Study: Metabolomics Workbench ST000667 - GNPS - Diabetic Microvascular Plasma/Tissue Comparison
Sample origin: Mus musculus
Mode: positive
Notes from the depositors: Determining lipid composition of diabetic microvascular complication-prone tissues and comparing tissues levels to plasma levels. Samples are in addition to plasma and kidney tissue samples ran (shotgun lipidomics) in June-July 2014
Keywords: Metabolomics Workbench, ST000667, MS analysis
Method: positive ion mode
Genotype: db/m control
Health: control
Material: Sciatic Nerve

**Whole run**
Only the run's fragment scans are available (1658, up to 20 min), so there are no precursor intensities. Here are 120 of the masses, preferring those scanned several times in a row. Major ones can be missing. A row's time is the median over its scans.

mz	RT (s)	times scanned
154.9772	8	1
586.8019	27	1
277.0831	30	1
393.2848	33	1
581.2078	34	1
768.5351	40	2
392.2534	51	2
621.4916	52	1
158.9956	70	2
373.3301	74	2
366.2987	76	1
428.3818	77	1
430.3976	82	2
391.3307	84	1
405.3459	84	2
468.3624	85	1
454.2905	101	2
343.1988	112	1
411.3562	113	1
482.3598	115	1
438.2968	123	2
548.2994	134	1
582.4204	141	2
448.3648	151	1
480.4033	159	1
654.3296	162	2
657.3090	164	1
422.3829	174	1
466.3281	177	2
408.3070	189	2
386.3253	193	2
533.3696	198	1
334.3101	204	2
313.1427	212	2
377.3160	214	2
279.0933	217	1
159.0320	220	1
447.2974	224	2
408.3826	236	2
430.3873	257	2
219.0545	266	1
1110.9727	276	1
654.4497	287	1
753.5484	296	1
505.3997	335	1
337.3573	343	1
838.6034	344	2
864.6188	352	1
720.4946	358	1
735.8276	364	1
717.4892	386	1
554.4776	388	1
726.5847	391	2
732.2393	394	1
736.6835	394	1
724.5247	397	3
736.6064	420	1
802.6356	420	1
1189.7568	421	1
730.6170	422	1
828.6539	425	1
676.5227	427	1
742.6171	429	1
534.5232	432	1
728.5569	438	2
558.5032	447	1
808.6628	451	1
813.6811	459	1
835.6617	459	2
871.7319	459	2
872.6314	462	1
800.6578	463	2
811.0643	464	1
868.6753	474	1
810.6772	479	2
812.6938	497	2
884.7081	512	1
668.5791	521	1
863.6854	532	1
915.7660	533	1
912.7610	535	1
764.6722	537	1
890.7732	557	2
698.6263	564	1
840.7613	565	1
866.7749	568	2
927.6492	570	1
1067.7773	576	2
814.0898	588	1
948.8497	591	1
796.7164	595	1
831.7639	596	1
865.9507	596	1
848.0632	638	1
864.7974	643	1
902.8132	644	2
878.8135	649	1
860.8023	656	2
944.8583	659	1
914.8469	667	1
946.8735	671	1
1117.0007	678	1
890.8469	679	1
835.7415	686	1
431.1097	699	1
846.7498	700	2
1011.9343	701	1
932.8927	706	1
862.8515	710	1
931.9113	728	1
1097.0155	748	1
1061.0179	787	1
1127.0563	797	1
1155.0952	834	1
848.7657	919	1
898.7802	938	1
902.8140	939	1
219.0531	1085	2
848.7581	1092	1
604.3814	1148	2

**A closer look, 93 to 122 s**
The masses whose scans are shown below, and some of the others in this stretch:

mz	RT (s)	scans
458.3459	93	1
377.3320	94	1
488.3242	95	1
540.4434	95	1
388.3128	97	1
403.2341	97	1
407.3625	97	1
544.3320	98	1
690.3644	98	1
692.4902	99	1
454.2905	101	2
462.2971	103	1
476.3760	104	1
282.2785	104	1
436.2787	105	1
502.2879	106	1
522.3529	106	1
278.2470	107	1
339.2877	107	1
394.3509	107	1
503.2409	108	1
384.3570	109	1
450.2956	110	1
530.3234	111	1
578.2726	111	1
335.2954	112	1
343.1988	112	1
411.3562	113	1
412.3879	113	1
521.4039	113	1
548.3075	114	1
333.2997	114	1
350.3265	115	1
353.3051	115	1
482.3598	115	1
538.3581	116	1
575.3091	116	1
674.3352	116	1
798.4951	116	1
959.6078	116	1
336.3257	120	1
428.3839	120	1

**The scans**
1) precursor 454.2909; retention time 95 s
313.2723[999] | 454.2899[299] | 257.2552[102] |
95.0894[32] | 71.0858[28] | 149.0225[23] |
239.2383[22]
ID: Fragments are those of a lysophosphatidylethanolamine. Mass fits LPE 16:0, C21H44NO7P, as [M+H]+. The spectrum gives chain length, not branching or attachment site.
Peaks: 313.2723 = C19H37O3+ | 454.2899 = precursor

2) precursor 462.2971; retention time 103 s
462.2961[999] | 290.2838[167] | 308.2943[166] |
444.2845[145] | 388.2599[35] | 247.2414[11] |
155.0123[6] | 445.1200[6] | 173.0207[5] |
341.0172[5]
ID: A weak lead: LPE O-18:3, C23H44NO6P, [M+H]+. This ion alone may not settle the call.
Peaks: 247.2414 = C18H31+ | 290.2838 = C20H36N+ | 308.2943 = C20H38NO+ | 388.2599 = C20H39NO4P+ | 444.2845 = C23H43NO5P+ | 462.2961 = precursor

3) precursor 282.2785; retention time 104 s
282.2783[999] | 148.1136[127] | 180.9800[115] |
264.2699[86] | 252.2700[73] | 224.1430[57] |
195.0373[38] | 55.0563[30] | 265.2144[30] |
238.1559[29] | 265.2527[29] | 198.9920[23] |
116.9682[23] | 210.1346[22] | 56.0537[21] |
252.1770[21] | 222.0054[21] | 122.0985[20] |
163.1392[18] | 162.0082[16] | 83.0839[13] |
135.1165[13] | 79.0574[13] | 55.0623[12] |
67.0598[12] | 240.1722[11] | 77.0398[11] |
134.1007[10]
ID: The ion is C18H36NO+.

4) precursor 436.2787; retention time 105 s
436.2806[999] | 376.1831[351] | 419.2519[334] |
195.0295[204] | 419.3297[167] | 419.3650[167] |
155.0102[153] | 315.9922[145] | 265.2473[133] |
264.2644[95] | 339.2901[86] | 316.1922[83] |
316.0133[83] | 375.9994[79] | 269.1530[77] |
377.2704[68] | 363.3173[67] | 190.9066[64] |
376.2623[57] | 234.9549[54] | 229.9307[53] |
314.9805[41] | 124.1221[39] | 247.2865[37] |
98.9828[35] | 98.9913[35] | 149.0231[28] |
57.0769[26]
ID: Ion formula probably C21H43NO6P+.

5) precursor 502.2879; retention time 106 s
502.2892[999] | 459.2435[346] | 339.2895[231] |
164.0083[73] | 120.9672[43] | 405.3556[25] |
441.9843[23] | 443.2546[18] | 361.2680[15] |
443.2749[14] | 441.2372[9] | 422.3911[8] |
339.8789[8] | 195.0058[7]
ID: The ion is C23H46NNaO7P+. This ion alone may not settle the call.

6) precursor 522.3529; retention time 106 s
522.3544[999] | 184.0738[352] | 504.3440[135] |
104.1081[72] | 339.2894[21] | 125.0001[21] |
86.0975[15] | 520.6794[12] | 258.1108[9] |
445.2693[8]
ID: Lipid: LPC 18:1 (C26H52NO7P, [M+H]+). The chain is known only by its carbons and double bonds.
Peaks: 86.0975 = C5H12N+ | 125.0001 = C2H6O4P+ | 184.0738 = C5H15NO4P+ | 339.2894 = C21H39O3+ | 504.3440 = C26H51NO6P+ | 522.3544 = precursor

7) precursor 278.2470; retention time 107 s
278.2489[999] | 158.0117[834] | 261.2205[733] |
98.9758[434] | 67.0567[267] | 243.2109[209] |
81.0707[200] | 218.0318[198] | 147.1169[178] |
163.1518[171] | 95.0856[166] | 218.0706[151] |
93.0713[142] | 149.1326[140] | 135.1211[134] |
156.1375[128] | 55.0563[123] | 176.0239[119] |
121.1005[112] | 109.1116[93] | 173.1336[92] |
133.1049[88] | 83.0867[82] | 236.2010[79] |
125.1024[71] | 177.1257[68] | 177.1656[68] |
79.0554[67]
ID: Ion formula probably C18H32NO+.

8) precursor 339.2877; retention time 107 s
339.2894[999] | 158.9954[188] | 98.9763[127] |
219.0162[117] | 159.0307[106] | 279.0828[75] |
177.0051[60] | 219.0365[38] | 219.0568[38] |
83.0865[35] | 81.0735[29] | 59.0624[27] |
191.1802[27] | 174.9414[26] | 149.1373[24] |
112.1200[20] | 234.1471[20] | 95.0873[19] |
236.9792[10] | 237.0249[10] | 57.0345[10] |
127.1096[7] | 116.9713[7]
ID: Low-mass fragments fit 83.0865 C6H11+, 57.0345 C3H5O+.

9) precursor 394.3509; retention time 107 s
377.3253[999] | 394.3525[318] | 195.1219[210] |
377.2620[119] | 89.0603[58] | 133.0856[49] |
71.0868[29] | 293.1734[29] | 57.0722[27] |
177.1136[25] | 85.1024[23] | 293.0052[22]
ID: Likely formula C21H44O5 ([M+NH4]+, ion C21H48NO5+). Likely class: Organooxygen compounds.
Structure candidates for C21H44O5 [M+NH4]+, most likely first: 2-[2-[2-(2-tridecoxyethoxy)ethoxy]ethoxy]ethanol, CCCCCCCCCCCCCOCCOCCOCCOCCO: 25% | 2-[2-[2-[2-(11-methyldodecoxy)ethoxy]ethoxy]ethoxy]ethanol, CC(C)CCCCCCCCCCOCCOCCOCCOCCO: 3% | none of these: 72%
Peaks: 195.1219 = C8H19O5+ | 377.3253 = C21H45O5+ | 394.3525 = precursor

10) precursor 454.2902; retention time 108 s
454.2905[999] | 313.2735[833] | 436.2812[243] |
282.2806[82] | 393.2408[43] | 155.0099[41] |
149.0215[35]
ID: [M+H]+ of LPE 16:0, C21H44NO7P (rule-based lipid annotation). The spectrum gives chain length, not branching or attachment site.
Peaks: 155.0099 = C3H8O5P+ | 282.2806 = C18H36NO+ | 313.2735 = C19H37O3+ | 393.2408 = C19H38O6P+ | 436.2812 = C21H43NO6P+ | 454.2905 = precursor

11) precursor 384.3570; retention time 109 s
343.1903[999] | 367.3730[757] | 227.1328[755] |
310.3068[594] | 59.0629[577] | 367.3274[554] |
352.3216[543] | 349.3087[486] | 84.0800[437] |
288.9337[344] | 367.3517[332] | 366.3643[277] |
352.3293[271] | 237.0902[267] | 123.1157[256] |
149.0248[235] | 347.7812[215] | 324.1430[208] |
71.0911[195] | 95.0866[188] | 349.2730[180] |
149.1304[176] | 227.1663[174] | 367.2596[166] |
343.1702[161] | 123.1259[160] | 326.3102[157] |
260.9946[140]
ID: Low-mass fragments fit 95.0866 C7H11+, 84.0800 C5H10N+. Commonly read as 84.0800 (lysine or pipecolate immonium), though other structures fit.

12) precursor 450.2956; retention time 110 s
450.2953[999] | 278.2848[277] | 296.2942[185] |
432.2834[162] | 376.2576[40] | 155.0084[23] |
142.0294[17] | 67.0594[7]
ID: The ion is C22H45NO6P+. Likely class: Glycerophospholipids.
Peaks: 278.2848 = C19H36N+ | 296.2942 = C19H38NO+ | 450.2953 = precursor

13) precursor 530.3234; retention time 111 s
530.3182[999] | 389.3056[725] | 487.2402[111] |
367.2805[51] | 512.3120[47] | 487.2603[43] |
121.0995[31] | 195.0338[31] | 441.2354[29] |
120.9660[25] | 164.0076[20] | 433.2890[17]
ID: Level 3: LPE 22:4 | C27H48NO7P | [M+H]+.
Peaks: 389.3056 = C25H41O3+ | 512.3120 = C27H47NO6P+ | 530.3182 = precursor

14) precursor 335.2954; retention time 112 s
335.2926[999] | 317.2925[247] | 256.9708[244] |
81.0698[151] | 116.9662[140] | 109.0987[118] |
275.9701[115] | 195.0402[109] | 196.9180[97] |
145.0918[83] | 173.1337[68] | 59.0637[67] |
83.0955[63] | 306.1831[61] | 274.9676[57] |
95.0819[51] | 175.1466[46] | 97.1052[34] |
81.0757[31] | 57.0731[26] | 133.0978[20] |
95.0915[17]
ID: Ion formula probably C22H39O2+. This scan alone may not settle the call.

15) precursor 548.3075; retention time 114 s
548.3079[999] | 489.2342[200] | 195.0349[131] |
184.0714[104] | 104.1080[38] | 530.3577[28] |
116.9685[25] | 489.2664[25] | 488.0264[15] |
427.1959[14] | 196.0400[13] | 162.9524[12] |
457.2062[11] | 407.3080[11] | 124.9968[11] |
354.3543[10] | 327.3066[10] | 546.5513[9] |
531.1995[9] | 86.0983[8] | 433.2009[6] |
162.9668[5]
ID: Mass differences fit C3H9N to 489.2342. Low-mass fragments fit 104.1080 C5H14NO+. Commonly read as 104.1080 (choline), though other structures fit.

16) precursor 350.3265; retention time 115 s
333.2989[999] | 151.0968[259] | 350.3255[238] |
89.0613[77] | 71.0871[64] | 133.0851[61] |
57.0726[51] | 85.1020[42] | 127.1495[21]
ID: Tentatively 2-[2-(2-tridecoxyethoxy)ethoxy]ethanol, CCCCCCCCCCCCCOCCOCCOCCO or a related isomer (C19H40O4, [M+NH4]+).
Structure candidates for C19H40O4 [M+NH4]+, most likely first: 2-[2-(2-tridecoxyethoxy)ethoxy]ethanol, CCCCCCCCCCCCCOCCOCCOCCO: 35% | 2-[2-[2-(11-methyldodecoxy)ethoxy]ethoxy]ethanol, CC(C)CCCCCCCCCCOCCOCCOCCO: 5% | none of these: 60%
Peaks: 85.1020 = C6H13+ | 151.0968 = C6H15O4+ | 333.2989 = C19H41O4+ | 350.3255 = precursor

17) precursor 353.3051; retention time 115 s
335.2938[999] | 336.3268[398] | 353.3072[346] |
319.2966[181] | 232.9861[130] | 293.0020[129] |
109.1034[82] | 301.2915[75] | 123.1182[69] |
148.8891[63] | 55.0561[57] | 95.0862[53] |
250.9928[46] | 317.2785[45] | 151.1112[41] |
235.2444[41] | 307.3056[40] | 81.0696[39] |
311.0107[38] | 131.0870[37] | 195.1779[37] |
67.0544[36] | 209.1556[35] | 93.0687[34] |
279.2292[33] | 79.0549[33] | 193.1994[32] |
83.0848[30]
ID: Ion formula probably C22H41O3+. This spectrum alone may not be enough to confirm it.
Peaks: 95.0862 = C7H11+ | 151.1112 = C10H15O+ | 335.2938 = C22H39O2+ | 353.3072 = precursor

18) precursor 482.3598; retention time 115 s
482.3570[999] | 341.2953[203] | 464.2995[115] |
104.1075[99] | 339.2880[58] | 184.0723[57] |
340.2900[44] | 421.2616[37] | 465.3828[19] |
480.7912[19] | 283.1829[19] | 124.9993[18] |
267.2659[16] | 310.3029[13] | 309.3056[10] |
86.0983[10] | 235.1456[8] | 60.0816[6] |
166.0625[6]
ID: A weak lead: LPC O-16:0, C24H52NO6P, [M+H]+.
Peaks: 104.1075 = C5H14NO+ | 124.9993 = C2H6O4P+ | 184.0723 = C5H15NO4P+ | 339.2880 = C21H39O3+ | 482.3570 = precursor

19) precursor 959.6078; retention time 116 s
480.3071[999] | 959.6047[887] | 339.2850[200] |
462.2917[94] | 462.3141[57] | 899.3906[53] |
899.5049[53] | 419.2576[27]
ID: Ion formula probably C46H93N2O14P2+. Likely class: Glycerophospholipids.
Peaks: 480.3071 = C23H47NO7P+ | 959.6047 = precursor

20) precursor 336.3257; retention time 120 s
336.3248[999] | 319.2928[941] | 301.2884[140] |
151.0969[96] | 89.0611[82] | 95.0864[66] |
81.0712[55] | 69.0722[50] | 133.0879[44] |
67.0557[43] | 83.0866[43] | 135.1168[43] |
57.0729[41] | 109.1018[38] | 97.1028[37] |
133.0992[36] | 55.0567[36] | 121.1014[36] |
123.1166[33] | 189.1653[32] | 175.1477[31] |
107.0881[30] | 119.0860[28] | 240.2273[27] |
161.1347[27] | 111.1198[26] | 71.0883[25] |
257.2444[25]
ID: Ion formula probably C22H42NO+.

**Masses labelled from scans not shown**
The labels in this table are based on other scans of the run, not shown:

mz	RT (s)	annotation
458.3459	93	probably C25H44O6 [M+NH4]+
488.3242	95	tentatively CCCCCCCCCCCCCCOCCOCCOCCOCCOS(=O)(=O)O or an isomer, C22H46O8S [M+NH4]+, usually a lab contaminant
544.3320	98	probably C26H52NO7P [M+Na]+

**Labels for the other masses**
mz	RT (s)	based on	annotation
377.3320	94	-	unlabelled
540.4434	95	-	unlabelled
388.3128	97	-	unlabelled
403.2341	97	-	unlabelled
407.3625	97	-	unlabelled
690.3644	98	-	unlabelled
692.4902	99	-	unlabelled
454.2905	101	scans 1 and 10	LPE 16:0, C21H44NO7P [M+H]+
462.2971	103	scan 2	tentatively LPE O-18:3, C23H44NO6P [M+H]+
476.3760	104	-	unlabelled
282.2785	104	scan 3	probably C18H36NO+
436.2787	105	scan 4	tentatively C21H43NO6P+
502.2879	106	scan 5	probably C23H46NNaO7P+
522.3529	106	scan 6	LPC 18:1, C26H52NO7P [M+H]+
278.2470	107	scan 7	tentatively C18H32NO+
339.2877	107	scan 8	unlabelled
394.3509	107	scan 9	probably C21H44O5 [M+NH4]+
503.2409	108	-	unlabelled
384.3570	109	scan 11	unlabelled
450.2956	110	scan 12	C22H45NO6P+
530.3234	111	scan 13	LPE 22:4, C27H48NO7P [M+H]+
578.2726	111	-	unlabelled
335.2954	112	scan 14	tentatively C22H39O2+
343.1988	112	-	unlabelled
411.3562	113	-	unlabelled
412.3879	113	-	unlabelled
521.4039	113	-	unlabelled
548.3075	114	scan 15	unlabelled
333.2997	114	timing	probably [M+H]+ of the molecule that gives 350.3265 (tentatively 2-[2-(2-tridecoxyethoxy)ethoxy]ethanol or an isomer), usually a lab contaminant
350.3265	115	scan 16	tentatively 2-[2-(2-tridecoxyethoxy)ethoxy]ethanol or an isomer, C19H40O4 [M+NH4]+, usually a lab contaminant
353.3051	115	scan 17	tentatively C22H41O3+
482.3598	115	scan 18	tentatively LPC O-16:0, C24H52NO6P [M+H]+
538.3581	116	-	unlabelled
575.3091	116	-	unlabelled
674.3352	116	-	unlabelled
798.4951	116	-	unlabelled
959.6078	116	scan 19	tentatively C46H93N2O14P2+
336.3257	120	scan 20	tentatively C22H42NO+
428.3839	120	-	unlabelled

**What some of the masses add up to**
- At 115 s, 2 masses probably come from one molecule, tentatively 2-[2-(2-tridecoxyethoxy)ethoxy]ethanol or an isomer (C19H40O4), usually a lab contaminant: 350.3265 [M+NH4]+ and 333.2997 [M+H]+.